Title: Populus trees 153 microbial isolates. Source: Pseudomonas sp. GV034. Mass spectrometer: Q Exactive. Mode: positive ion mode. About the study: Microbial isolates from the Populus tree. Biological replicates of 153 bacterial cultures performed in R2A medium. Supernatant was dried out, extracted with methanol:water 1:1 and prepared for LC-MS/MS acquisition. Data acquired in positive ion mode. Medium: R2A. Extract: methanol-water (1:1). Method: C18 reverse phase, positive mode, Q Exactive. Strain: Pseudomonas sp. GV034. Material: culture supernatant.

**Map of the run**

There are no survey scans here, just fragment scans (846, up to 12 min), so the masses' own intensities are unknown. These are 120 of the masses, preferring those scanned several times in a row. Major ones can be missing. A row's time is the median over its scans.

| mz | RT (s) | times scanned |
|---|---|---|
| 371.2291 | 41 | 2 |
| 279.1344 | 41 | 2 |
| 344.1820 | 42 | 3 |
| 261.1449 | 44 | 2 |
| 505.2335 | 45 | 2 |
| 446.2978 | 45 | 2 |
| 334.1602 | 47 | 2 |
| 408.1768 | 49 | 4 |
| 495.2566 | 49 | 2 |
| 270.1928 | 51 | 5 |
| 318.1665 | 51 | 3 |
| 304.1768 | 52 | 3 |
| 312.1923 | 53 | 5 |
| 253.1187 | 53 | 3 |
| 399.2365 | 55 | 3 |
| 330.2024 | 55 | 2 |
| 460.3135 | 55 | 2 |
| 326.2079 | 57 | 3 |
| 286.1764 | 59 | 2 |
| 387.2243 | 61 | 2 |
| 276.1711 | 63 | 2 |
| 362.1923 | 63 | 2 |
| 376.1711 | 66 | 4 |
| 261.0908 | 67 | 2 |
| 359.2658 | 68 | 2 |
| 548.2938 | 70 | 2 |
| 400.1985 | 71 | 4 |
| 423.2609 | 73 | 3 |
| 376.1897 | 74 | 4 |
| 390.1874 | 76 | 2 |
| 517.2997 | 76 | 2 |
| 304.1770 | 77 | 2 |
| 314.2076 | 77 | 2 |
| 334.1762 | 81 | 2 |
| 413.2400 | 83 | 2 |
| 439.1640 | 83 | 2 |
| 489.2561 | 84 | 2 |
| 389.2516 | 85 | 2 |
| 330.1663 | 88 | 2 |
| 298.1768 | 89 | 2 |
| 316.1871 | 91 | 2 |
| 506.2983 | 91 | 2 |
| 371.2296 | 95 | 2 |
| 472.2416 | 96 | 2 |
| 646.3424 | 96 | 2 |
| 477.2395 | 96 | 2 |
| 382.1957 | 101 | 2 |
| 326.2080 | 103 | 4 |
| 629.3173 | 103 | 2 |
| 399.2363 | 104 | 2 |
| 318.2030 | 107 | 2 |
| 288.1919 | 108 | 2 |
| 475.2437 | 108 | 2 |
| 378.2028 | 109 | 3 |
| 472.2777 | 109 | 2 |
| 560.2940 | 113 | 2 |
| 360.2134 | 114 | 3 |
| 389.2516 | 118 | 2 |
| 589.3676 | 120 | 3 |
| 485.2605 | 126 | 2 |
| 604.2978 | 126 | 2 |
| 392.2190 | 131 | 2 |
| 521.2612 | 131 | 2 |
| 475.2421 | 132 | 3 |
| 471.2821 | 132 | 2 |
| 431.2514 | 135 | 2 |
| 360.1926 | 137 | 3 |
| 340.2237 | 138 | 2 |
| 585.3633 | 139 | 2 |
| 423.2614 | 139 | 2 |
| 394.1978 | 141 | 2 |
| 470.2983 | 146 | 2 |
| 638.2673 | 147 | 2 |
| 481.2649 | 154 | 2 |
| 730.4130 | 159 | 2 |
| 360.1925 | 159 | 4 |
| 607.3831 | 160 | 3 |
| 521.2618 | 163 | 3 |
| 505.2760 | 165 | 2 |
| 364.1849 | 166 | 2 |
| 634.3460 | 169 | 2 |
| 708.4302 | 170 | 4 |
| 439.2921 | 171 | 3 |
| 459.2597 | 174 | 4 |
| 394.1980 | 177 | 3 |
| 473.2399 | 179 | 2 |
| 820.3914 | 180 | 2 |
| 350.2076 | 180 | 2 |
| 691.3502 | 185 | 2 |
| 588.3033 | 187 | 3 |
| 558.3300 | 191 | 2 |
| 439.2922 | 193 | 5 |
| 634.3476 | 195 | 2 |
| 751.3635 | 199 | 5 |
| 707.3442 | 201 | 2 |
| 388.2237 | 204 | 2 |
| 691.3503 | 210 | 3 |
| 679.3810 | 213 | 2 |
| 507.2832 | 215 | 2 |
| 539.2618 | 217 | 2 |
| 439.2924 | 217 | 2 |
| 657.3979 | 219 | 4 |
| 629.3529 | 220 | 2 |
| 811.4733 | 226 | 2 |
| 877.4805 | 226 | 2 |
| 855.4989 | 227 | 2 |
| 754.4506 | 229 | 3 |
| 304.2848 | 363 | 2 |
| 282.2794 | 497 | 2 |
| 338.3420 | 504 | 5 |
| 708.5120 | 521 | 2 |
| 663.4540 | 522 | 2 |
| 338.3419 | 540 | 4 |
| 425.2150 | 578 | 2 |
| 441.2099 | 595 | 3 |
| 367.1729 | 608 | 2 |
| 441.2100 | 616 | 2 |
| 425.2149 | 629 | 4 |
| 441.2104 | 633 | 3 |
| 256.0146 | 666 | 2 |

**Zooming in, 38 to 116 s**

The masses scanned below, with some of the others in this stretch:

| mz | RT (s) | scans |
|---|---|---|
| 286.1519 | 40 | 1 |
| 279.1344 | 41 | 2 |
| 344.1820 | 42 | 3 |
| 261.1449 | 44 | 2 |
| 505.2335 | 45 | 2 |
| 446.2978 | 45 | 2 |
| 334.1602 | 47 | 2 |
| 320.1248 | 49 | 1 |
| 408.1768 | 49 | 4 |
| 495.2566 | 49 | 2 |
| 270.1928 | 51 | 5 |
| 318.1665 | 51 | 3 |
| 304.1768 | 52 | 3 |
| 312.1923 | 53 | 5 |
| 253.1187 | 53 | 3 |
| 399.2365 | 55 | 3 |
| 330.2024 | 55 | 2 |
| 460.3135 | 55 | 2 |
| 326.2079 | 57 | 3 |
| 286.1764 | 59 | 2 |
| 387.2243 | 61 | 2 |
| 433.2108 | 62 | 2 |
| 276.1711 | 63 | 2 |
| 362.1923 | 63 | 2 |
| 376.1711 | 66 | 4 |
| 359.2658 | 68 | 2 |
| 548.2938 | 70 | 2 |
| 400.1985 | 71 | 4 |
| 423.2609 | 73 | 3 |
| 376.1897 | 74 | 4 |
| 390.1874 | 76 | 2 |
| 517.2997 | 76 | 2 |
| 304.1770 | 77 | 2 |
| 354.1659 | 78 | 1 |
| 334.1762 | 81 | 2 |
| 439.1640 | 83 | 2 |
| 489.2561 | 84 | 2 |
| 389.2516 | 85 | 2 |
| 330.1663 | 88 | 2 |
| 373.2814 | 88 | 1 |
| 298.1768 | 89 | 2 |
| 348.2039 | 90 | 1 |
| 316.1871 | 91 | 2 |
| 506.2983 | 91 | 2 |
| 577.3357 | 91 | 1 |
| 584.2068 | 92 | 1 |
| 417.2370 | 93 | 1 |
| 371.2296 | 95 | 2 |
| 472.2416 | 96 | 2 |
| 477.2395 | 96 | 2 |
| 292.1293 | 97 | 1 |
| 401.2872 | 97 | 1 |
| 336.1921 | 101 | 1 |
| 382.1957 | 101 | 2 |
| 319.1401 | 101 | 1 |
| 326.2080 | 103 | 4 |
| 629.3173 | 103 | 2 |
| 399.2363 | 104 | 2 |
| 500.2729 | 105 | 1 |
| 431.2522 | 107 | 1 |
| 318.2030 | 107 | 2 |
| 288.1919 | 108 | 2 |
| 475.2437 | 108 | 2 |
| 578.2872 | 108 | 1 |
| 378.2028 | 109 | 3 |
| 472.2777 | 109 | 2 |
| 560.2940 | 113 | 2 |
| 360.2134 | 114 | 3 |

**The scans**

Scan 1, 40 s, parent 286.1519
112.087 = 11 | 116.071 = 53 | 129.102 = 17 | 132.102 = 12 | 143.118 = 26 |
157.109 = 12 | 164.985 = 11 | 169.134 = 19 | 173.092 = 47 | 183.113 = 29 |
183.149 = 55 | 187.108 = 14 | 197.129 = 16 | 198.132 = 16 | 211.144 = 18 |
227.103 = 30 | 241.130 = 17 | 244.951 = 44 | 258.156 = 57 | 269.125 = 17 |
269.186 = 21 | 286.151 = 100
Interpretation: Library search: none. Candidate ion formulas, none certain: C11H20N5O4+, score 0.76. The first would be C11H19N5O4 as [M+H]+. If C11H20N5O4+: assigned ions: 269.125 C11H17N4O4+, 258.156 C10H20N5O3+, 241.130 C10H17N4O3+, 227.103 C10H15N2O4+, 197.129 C10H17N2O2+, 187.108 C8H15N2O3+, 183.149 C10H19N2O+, 183.113 C9H15N2O2+, 173.092 C7H13N2O3+, 169.134 C9H17N2O+, 157.109 C6H13N4O+, 143.118 C7H15N2O+, 132.102 C6H14NO2+, 116.071 C5H10NO2+, 112.087 C5H10N3+. Mass differences fit NH3 to 269.125, CO to 258.156, CH3NO to 241.130, C5H7NO3 to 157.109.

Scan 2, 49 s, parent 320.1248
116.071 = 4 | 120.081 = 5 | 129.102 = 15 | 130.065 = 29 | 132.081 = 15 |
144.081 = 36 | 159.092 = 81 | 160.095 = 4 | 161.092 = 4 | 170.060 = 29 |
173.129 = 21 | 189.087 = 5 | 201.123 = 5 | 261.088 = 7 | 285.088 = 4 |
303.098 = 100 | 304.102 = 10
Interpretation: Tentatively Tryptophyl-Aspartate, NC(Cc1c[nH]c2ccccc12)C(=O)NC(CC(=O)O)C(=O)O or a related isomer (C15H17N3O5, [M+H]+).
Peak formulas, by exact mass:
303.098: C15H15N2O5+
285.088: C15H13N2O4+
261.088: C13H13N2O4+
189.087: C7H13N2O4+
170.060: C11H8NO+
161.092: C6H13N2O3+
159.092: C10H11N2+
144.081: C10H10N+
132.081: C9H10N+
130.065: C9H8N+
116.071: C5H10NO2+

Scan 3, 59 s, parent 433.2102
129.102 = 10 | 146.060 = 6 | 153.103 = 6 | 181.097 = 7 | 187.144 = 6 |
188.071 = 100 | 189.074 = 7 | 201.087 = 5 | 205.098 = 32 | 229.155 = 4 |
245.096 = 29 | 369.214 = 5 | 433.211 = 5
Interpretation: Ion C18H33N4O6S+, likely [M+H]+ of C18H32N4O6S; structure open. This scan alone may not settle the call.
Peak formulas, by exact mass:
433.211: precursor
369.214: C17H29N4O5+
245.096: C10H17N2O3S+
229.155: C11H21N2O3+
205.098: C11H13N2O2+
201.087: C8H13N2O4+
188.071: C11H10NO2+
187.144: C9H19N2O2+
181.097: C9H13N2O2+
153.103: C8H13N2O+
146.060: C9H8NO+

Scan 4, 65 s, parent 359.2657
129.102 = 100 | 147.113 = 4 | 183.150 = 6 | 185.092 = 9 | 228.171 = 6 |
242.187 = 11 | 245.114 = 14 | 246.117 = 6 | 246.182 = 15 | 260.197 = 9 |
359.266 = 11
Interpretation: Tentatively Ile-Lys-Val, CCC(C)C(N)C(=O)NC(CCCCN)C(=O)NC(C(=O)O)C(C)C or a related isomer (C17H34N4O4, [M+H]+).
Peak formulas, by exact mass:
359.266: precursor
260.197: C12H26N3O3+
246.182: C11H24N3O3+
242.187: C12H24N3O2+
228.171: C11H22N3O2+
185.092: C8H13N2O3+
183.150: C10H19N2O+
147.113: C6H15N2O2+

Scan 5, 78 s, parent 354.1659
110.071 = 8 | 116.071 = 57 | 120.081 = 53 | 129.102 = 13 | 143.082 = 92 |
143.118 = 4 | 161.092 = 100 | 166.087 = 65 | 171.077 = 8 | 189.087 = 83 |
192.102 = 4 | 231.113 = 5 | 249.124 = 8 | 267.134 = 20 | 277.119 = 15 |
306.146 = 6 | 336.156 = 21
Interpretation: Tentatively Ser-Thr-Phe, CC(O)C(NC(=O)C(N)CO)C(=O)NC(Cc1ccccc1)C(=O)O or a related isomer (C16H23N3O6, [M+H]+).
Peak formulas, by exact mass:
336.156: C16H22N3O5+
306.146: C15H20N3O4+
277.119: C14H17N2O4+
267.134: C13H19N2O4+
249.124: C13H17N2O3+
231.113: C13H15N2O2+
192.102: C11H14NO2+
189.087: C7H13N2O4+
171.077: C7H11N2O3+
166.087: C9H12NO2+
161.092: C6H13N2O3+
143.118: C7H15N2O+
143.082: C6H11N2O2+
116.071: C5H10NO2+
110.071: C5H8N3+
Structure candidates for C16H23N3O6 [M+H]+, most likely first:
Ser-Thr-Phe, CC(O)C(NC(=O)C(N)CO)C(=O)NC(Cc1ccccc1)C(=O)O, p=0.37
something else, p=0.63

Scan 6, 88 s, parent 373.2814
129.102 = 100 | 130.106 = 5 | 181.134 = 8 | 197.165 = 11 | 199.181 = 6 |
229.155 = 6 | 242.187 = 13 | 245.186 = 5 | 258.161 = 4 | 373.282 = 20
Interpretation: Tentatively Leu-Lys-Leu, CC(C)CC(N)C(=O)NC(CCCCN)C(=O)NC(CC(C)C)C(=O)O or a related isomer (C18H36N4O4, [M+H]+).
Peak formulas, by exact mass:
373.282: precursor
245.186: C12H25N2O3+
242.187: C12H24N3O2+
229.155: C11H21N2O3+
199.181: C11H23N2O+
197.165: C11H21N2O+
181.134: C10H17N2O+

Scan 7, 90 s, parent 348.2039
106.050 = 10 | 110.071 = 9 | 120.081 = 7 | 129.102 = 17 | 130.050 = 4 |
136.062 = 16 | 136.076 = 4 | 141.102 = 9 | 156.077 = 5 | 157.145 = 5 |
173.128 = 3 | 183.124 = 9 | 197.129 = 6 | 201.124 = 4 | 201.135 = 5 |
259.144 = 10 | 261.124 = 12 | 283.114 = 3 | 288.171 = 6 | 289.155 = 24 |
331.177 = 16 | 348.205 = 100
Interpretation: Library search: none. Candidate ion formulas, none certain: C17H26N5O3+, score 0.77. The first would be C17H25N5O3 as [M+H]+. If C17H26N5O3+: fragments: 331.177 C17H23N4O3+, 289.155 C16H21N2O3+, 288.171 C16H22N3O2+, 261.124 C14H17N2O3+, 259.144 C15H19N2O2+, 201.135 C8H17N4O2+, 201.124 C9H17N2O3+, 197.129 C10H17N2O2+, 183.124 C8H15N4O+, 173.128 C8H17N2O2+, 157.145 C7H17N4+, 156.077 C6H10N3O2+, 141.102 C7H13N2O+, 136.076 C8H10NO+, 136.062 C5H6N5+, 130.050 C5H8NO3+, 110.071 C5H8N3+, 106.050 C3H8NO3+. Mass differences fit NH3 to 331.177.

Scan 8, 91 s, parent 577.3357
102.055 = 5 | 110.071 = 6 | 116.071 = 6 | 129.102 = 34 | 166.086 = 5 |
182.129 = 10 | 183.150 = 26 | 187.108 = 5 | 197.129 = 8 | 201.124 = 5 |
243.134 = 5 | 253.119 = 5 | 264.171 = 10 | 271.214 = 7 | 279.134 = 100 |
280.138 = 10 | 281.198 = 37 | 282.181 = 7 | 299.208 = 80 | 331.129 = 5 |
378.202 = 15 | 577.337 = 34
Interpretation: Best ion formula, uncertain: C28H45N6O7+.
Peak formulas, by exact mass:
577.337: precursor
378.202: C19H28N3O5+
331.129: C17H19N2O5+
299.208: C14H27N4O3+
282.181: C14H24N3O3+
281.198: C14H25N4O2+
279.134: C14H19N2O4+
271.214: C13H27N4O2+
264.171: C14H22N3O2+
253.119: C12H17N2O4+
243.134: C11H19N2O4+
201.124: C9H17N2O3+
197.129: C10H17N2O2+
187.108: C8H15N2O3+
183.150: C10H19N2O+
182.129: C9H16N3O+
166.086: C9H12NO2+
116.071: C5H10NO2+
110.071: C5H8N3+
102.055: C4H8NO2+

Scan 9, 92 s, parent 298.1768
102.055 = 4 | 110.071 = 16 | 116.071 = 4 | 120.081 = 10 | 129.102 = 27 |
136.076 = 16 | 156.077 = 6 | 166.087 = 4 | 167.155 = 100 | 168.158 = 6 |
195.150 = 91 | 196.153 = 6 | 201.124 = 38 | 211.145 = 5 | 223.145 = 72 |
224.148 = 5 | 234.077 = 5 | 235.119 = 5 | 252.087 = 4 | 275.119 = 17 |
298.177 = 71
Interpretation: Best ion formula, uncertain: C14H24N3O4+.
Peak formulas, by exact mass:
298.177: precursor
223.145: C12H19N2O2+
211.145: C11H19N2O2+
201.124: C9H17N2O3+
195.150: C11H19N2O+
167.155: C10H19N2+
166.087: C9H12NO2+
156.077: C6H10N3O2+
136.076: C8H10NO+
116.071: C5H10NO2+
110.071: C5H8N3+
102.055: C4H8NO2+

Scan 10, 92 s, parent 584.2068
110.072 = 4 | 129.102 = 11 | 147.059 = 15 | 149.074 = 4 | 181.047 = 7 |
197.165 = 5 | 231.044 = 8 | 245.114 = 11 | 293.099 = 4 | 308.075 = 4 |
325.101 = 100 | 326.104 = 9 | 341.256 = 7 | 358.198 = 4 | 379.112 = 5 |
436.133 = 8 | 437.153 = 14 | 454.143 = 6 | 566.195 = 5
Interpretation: Best ion formula, uncertain: C21H38N5O10S2+.
Peak formulas, by exact mass:
566.195: C21H36N5O9S2+
454.143: C15H28N5O7S2+
436.133: C15H26N5O6S2+
379.112: C13H23N4O5S2+
341.256: C17H33N4O3+
197.165: C11H21N2O+
149.074: C5H13N2OS+
147.059: C5H11N2OS+
110.072: C5H8N3+

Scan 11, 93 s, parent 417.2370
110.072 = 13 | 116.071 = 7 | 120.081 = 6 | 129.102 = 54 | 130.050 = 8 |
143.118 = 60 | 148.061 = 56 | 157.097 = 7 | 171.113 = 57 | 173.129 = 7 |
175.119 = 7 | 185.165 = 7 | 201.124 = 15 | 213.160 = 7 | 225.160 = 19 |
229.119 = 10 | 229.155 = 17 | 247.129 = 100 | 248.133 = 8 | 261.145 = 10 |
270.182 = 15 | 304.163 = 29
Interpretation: Best ion formula, uncertain: C23H33N2O5+. May be an in-source fragment.
Peak formulas, by exact mass:
261.145: C11H21N2O5+
247.129: C10H19N2O5+
229.155: C11H21N2O3+
229.119: C10H17N2O4+
225.160: C12H21N2O2+
213.160: C11H21N2O2+
201.124: C9H17N2O3+
185.165: C10H21N2O+
173.129: C8H17N2O2+
171.113: C8H15N2O2+
157.097: C7H13N2O2+
148.061: C5H10NO4+
143.118: C7H15N2O+
130.050: C5H8NO3+
116.071: C5H10NO2+

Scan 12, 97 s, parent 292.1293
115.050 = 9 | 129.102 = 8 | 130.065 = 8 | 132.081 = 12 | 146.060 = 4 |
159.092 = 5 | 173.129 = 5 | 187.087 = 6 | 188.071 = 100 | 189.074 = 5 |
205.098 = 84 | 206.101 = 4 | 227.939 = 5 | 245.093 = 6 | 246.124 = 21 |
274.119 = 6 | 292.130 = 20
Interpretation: Likely NC(CO)C(=O)NC(Cc1c[nH]c2ccccc12)C(=O)O or a close isomer (C14H17N3O4, [M+H]+). Class: Carboxylic acids and derivatives.
Peak formulas, by exact mass:
292.130: precursor
274.119: C14H16N3O3+
246.124: C13H16N3O2+
245.093: C13H13N2O3+
205.098: C11H13N2O2+
188.071: C11H10NO2+
187.087: C11H11N2O+
159.092: C10H11N2+
146.060: C9H8NO+
132.081: C9H10N+
130.065: C9H8N+
115.050: C4H7N2O2+

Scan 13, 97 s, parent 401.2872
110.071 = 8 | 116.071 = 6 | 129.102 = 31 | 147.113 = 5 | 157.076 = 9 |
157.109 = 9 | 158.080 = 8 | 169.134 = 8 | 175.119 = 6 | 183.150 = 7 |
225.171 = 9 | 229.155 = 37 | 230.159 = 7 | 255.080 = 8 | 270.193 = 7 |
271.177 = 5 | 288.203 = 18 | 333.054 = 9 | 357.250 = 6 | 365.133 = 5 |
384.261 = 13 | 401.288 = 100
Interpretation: Tentatively Leu-Arg-Ile, CCC(C)C(NC(=O)C(CCCN=C(N)N)NC(=O)C(N)CC(C)C)C(=O)O or a related isomer (C18H36N6O4, [M+H]+).
Peak formulas, by exact mass:
401.288: precursor
384.261: C18H34N5O4+
357.250: C17H33N4O4+
288.203: C12H26N5O3+
271.177: C12H23N4O3+
270.193: C12H24N5O2+
229.155: C11H21N2O3+
225.171: C11H21N4O+
183.150: C10H19N2O+
175.119: C6H15N4O2+
169.134: C9H17N2O+
157.109: C6H13N4O+
157.076: C10H9N2+
147.113: C6H15N2O2+
116.071: C5H10NO2+
110.071: C5H8N3+

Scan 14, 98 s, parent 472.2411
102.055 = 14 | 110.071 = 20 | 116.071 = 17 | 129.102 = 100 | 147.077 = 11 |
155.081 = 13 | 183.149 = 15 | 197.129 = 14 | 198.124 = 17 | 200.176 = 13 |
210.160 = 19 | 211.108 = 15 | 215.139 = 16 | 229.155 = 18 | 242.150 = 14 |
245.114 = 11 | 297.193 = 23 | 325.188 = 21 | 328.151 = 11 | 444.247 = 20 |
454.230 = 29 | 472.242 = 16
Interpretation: Best ion formula, uncertain: C20H34N5O8+. This scan alone may not settle the call.
Peak formulas, by exact mass:
472.242: precursor
454.230: C20H32N5O7+
444.247: C19H34N5O7+
328.151: C14H22N3O6+
325.188: C15H25N4O4+
297.193: C14H25N4O3+
245.114: C10H17N2O5+
242.150: C11H20N3O3+
229.155: C11H21N2O3+
215.139: C10H19N2O3+
211.108: C10H15N2O3+
210.160: C11H20N3O+
200.176: C10H22N3O+
198.124: C9H16N3O2+
197.129: C10H17N2O2+
183.149: C10H19N2O+
155.081: C7H11N2O2+
147.077: C5H11N2O3+
116.071: C5H10NO2+
110.071: C5H8N3+
102.055: C4H8NO2+

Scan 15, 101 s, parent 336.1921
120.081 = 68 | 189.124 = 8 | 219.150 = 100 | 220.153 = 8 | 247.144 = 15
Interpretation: Tentatively Phe-Val-Ala, CC(NC(=O)C(NC(=O)C(N)Cc1ccccc1)C(C)C)C(=O)O or a related isomer (C17H25N3O4, [M+H]+).
Peak formulas, by exact mass:
247.144: C14H19N2O2+
219.150: C13H19N2O+
189.124: C8H17N2O3+
Structure candidates for C17H25N3O4 [M+H]+, most likely first:
Phe-Val-Ala, CC(NC(=O)C(NC(=O)C(N)Cc1ccccc1)C(C)C)C(=O)O, p=0.35
something else, p=0.65

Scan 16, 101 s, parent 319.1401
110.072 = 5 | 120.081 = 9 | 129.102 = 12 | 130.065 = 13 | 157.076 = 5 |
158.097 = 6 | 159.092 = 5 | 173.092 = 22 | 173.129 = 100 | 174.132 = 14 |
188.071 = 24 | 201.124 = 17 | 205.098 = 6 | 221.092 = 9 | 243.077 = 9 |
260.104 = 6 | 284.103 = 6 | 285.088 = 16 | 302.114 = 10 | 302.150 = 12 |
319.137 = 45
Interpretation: Ion C15H19N4O4+, likely [M+H]+ of C15H18N4O4; structure open.

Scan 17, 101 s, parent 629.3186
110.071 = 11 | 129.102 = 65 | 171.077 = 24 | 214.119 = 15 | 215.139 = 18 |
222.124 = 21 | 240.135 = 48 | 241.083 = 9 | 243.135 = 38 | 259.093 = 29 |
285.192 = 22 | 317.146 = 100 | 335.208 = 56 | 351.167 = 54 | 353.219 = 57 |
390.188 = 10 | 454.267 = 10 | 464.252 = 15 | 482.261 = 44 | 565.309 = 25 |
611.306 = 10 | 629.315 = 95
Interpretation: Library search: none. Candidate ion formulas, none certain: C32H45N4O9+, score 0.34. Small ions: 171.077 C7H11N2O3+, 110.071 C5H8N3+.

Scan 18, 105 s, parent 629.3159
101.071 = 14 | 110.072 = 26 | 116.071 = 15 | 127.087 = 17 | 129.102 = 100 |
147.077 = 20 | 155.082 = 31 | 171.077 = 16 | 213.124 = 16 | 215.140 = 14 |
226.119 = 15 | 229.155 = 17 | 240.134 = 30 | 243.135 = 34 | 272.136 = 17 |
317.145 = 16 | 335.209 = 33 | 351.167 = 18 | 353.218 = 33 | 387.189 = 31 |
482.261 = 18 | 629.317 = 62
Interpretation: Ion C27H45N6O11+, likely [M+H]+ of C27H44N6O11; structure open. This scan alone may not settle the call.
Peak formulas, by exact mass:
629.317: precursor
387.189: C16H27N4O7+
335.209: C17H27N4O3+
272.136: C10H18N5O4+
243.135: C11H19N2O4+
240.134: C11H18N3O3+
229.155: C11H21N2O3+
226.119: C10H16N3O3+
215.140: C10H19N2O3+
213.124: C10H17N2O3+
171.077: C7H11N2O3+
155.082: C7H11N2O2+
147.077: C5H11N2O3+
127.087: C6H11N2O+
116.071: C5H10NO2+
110.072: C5H8N3+
101.071: C4H9N2O+

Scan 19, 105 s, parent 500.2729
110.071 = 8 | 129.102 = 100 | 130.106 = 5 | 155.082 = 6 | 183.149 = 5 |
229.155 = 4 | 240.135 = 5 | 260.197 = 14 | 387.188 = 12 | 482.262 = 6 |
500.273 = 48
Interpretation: Best ion formula, uncertain: C22H38N5O8+.
Peak formulas, by exact mass:
500.273: precursor
482.262: C22H36N5O7+
387.188: C16H27N4O7+
260.197: C12H26N3O3+
240.135: C11H18N3O3+
229.155: C11H21N2O3+
183.149: C10H19N2O+
155.082: C7H11N2O2+
110.071: C5H8N3+

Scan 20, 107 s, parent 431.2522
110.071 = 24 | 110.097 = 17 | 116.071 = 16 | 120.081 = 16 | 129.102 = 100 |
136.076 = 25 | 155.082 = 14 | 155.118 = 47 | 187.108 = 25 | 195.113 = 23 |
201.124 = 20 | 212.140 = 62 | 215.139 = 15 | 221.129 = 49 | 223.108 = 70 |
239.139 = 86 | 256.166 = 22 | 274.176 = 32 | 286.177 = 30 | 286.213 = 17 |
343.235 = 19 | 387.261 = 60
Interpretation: Best ion formula, uncertain: C19H35N4O7+. This scan alone may not settle the call.
Peak formulas, by exact mass:
387.261: C18H35N4O5+
343.235: C16H31N4O4+
286.213: C14H28N3O3+
286.177: C13H24N3O4+
274.176: C12H24N3O4+
256.166: C12H22N3O3+
239.139: C12H19N2O3+
223.108: C11H15N2O3+
221.129: C12H17N2O2+
215.139: C10H19N2O3+
212.140: C10H18N3O2+
201.124: C9H17N2O3+
195.113: C10H15N2O2+
187.108: C8H15N2O3+
155.118: C8H15N2O+
155.082: C7H11N2O2+
136.076: C8H10NO+
116.071: C5H10NO2+
110.097: C7H12N+
110.071: C5H8N3+

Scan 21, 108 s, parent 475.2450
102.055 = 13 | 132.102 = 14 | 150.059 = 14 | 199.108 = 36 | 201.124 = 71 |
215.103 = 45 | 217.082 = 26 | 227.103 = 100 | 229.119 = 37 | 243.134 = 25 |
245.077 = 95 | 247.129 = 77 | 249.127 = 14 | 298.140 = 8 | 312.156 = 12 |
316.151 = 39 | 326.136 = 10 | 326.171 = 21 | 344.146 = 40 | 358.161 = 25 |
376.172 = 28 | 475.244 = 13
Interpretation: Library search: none. Formula: undetermined. Small ions: 132.102 C6H14NO2+, 102.055 C4H8NO2+.

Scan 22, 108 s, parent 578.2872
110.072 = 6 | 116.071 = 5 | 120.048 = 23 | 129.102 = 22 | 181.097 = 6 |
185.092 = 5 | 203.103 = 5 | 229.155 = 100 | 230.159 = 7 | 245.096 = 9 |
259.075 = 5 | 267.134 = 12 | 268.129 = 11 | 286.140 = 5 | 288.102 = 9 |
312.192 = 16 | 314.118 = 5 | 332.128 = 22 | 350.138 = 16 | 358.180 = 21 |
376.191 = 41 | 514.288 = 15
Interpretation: Best ion formula, uncertain: C24H44N5O9S+.
Peak formulas, by exact mass:
514.288: C23H40N5O8+
376.191: C16H30N3O5S+
358.180: C16H28N3O4S+
350.138: C13H24N3O6S+
332.128: C13H22N3O5S+
312.192: C15H26N3O4+
286.140: C12H20N3O5+
268.129: C12H18N3O4+
267.134: C13H19N2O4+
229.155: C11H21N2O3+
203.103: C8H15N2O4+
185.092: C8H13N2O3+
181.097: C9H13N2O2+
120.048: C4H10NOS+
116.071: C5H10NO2+
110.072: C5H8N3+

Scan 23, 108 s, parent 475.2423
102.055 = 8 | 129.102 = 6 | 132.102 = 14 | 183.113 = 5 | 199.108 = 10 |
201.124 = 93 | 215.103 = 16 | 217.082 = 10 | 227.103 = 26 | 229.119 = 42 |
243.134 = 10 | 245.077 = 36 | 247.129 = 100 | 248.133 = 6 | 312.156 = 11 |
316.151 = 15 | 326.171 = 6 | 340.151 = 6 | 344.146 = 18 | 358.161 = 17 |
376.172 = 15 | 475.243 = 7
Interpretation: Ion C20H35N4O9+, likely [M+H]+ of C20H34N4O9; structure open. This scan alone may not settle the call.
Peak formulas, by exact mass:
475.243: precursor
376.172: C15H26N3O8+
358.161: C15H24N3O7+
344.146: C14H22N3O7+
340.151: C15H22N3O6+
326.171: C15H24N3O5+
316.151: C13H22N3O6+
312.156: C14H22N3O5+
247.129: C10H19N2O5+
245.077: C9H13N2O6+
243.134: C11H19N2O4+
229.119: C10H17N2O4+
227.103: C10H15N2O4+
217.082: C8H13N2O5+
215.103: C9H15N2O4+
201.124: C9H17N2O3+
199.108: C9H15N2O3+
183.113: C9H15N2O2+
132.102: C6H14NO2+
102.055: C4H8NO2+

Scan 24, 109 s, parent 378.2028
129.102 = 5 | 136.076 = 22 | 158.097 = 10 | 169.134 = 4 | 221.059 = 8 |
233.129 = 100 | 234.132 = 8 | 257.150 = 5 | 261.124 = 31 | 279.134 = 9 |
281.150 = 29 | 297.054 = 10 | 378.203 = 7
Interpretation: Tentatively Pro-Tyr-Val, CC(C)C(NC(=O)C(Cc1ccc(O)cc1)NC(=O)C1CCCN1)C(=O)O or a related isomer (C19H27N3O5, [M+H]+).
Peak formulas, by exact mass:
378.203: precursor
281.150: C14H21N2O4+
279.134: C14H19N2O4+
261.124: C14H17N2O3+
257.150: C12H21N2O4+
233.129: C13H17N2O2+
169.134: C9H17N2O+
158.097: C11H12N+
136.076: C8H10NO+
Structure candidates for C19H27N3O5 [M+H]+, most likely first:
Pro-Tyr-Val, CC(C)C(NC(=O)C(Cc1ccc(O)cc1)NC(=O)C1CCCN1)C(=O)O, p=0.33
something else, p=0.67

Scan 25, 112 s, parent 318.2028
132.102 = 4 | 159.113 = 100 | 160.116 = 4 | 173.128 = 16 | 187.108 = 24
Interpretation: Ion C14H28N3O5+, likely [M+H]+ of C14H27N3O5; structure open.
Peak formulas, by exact mass:
187.108: C8H15N2O3+
173.128: C8H17N2O2+
159.113: C7H15N2O2+
132.102: C6H14NO2+
Structure candidates for C14H27N3O5 [M+H]+, most likely first:
Ser-Val-Leu, CC(C)CC(NC(=O)C(NC(=O)C(N)CO)C(C)C)C(=O)O, p=0.25
Ser-Val-Ile, CCC(C)C(NC(=O)C(NC(=O)C(N)CO)C(C)C)C(=O)O, p=0.12
something else, p=0.63

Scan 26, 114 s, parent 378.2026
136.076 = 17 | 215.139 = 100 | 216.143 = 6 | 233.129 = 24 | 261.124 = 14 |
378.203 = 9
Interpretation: Likely Tyr-Pro-Val, CC(C)C(NC(=O)C1CCCN1C(=O)C(N)Cc1ccc(O)cc1)C(=O)O or a close isomer (C19H27N3O5, [M+H]+). Class: Carboxylic acids and derivatives.
Peak formulas, by exact mass:
378.203: precursor
261.124: C14H17N2O3+
233.129: C13H17N2O2+
215.139: C10H19N2O3+
136.076: C8H10NO+

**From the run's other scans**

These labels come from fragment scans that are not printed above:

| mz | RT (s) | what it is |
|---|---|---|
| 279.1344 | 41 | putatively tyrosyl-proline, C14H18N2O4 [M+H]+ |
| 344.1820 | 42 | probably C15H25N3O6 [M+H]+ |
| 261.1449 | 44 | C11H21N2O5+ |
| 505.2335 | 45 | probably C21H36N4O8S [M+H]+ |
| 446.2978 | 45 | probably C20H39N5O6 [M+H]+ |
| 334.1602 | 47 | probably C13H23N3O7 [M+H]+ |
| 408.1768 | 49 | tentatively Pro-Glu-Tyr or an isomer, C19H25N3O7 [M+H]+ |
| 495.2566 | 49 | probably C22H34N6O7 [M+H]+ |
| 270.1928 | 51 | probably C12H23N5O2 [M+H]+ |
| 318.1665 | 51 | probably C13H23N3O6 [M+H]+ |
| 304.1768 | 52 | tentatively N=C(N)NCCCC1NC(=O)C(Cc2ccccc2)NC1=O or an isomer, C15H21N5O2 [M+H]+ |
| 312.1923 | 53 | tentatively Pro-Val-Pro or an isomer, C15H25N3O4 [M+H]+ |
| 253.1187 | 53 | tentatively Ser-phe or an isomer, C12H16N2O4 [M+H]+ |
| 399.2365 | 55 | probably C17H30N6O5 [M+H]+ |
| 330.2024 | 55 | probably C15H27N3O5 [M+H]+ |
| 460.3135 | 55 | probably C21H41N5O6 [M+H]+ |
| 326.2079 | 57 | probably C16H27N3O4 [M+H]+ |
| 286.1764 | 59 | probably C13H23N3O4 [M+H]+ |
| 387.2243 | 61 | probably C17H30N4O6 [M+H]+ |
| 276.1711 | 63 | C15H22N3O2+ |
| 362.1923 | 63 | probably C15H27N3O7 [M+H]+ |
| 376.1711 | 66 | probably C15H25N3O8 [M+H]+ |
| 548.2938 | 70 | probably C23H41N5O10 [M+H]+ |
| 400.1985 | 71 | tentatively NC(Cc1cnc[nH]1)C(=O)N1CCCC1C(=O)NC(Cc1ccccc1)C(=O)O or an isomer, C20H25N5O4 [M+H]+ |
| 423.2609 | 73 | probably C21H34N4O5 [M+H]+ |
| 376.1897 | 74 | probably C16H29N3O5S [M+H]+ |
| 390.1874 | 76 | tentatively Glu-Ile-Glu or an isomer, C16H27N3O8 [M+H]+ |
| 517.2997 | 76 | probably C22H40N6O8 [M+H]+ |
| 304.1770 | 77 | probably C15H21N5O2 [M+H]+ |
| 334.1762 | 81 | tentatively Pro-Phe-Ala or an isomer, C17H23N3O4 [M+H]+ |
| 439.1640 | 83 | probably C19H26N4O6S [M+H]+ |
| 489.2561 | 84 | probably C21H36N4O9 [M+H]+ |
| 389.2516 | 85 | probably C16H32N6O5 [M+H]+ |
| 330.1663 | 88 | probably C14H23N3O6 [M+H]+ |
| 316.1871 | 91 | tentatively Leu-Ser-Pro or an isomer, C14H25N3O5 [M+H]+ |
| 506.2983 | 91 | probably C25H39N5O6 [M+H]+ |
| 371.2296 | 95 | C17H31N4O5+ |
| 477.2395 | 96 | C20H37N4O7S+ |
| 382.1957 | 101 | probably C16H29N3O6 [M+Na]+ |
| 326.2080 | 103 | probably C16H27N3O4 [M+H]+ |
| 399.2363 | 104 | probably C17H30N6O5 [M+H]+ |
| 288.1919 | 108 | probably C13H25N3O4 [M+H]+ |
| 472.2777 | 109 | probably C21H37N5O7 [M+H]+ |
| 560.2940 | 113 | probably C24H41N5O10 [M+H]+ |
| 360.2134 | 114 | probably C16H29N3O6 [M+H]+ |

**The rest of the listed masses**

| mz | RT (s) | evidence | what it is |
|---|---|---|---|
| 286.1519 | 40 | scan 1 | unknown |
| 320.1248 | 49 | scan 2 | tentatively Tryptophyl-Aspartate or an isomer, C15H17N3O5 [M+H]+ |
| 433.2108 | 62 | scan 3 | probably C18H32N4O6S [M+H]+ |
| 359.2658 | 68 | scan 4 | tentatively Ile-Lys-Val or an isomer, C17H34N4O4 [M+H]+ |
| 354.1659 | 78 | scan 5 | tentatively Ser-Thr-Phe or an isomer, C16H23N3O6 [M+H]+ |
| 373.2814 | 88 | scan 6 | tentatively Leu-Lys-Leu or an isomer, C18H36N4O4 [M+H]+ |
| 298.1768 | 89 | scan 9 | tentatively C14H24N3O4+ |
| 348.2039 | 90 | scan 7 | unknown |
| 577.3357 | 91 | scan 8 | tentatively C28H45N6O7+ |
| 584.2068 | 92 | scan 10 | tentatively C21H38N5O10S2+ |
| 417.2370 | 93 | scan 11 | tentatively C23H33N2O5+ |
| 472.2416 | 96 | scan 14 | tentatively C20H34N5O8+ |
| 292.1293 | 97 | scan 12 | likely NC(CO)C(=O)NC(Cc1c[nH]c2ccccc12)C(=O)O or an isomer, C14H17N3O4 [M+H]+ |
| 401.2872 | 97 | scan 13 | tentatively Leu-Arg-Ile or an isomer, C18H36N6O4 [M+H]+ |
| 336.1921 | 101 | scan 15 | tentatively Phe-Val-Ala or an isomer, C17H25N3O4 [M+H]+ |
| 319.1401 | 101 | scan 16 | probably C15H18N4O4 [M+H]+ |
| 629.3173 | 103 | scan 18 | probably C27H44N6O11 [M+H]+ |
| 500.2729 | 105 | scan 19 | tentatively C22H38N5O8+ |
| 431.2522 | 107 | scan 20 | tentatively C19H35N4O7+ |
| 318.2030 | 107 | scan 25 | probably C14H27N3O5 [M+H]+ |
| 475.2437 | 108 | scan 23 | probably C20H34N4O9 [M+H]+ |
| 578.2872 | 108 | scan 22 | tentatively C24H44N5O9S+ |
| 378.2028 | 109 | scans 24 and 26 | likely Tyr-Pro-Val or an isomer, C19H27N3O5 [M+H]+ |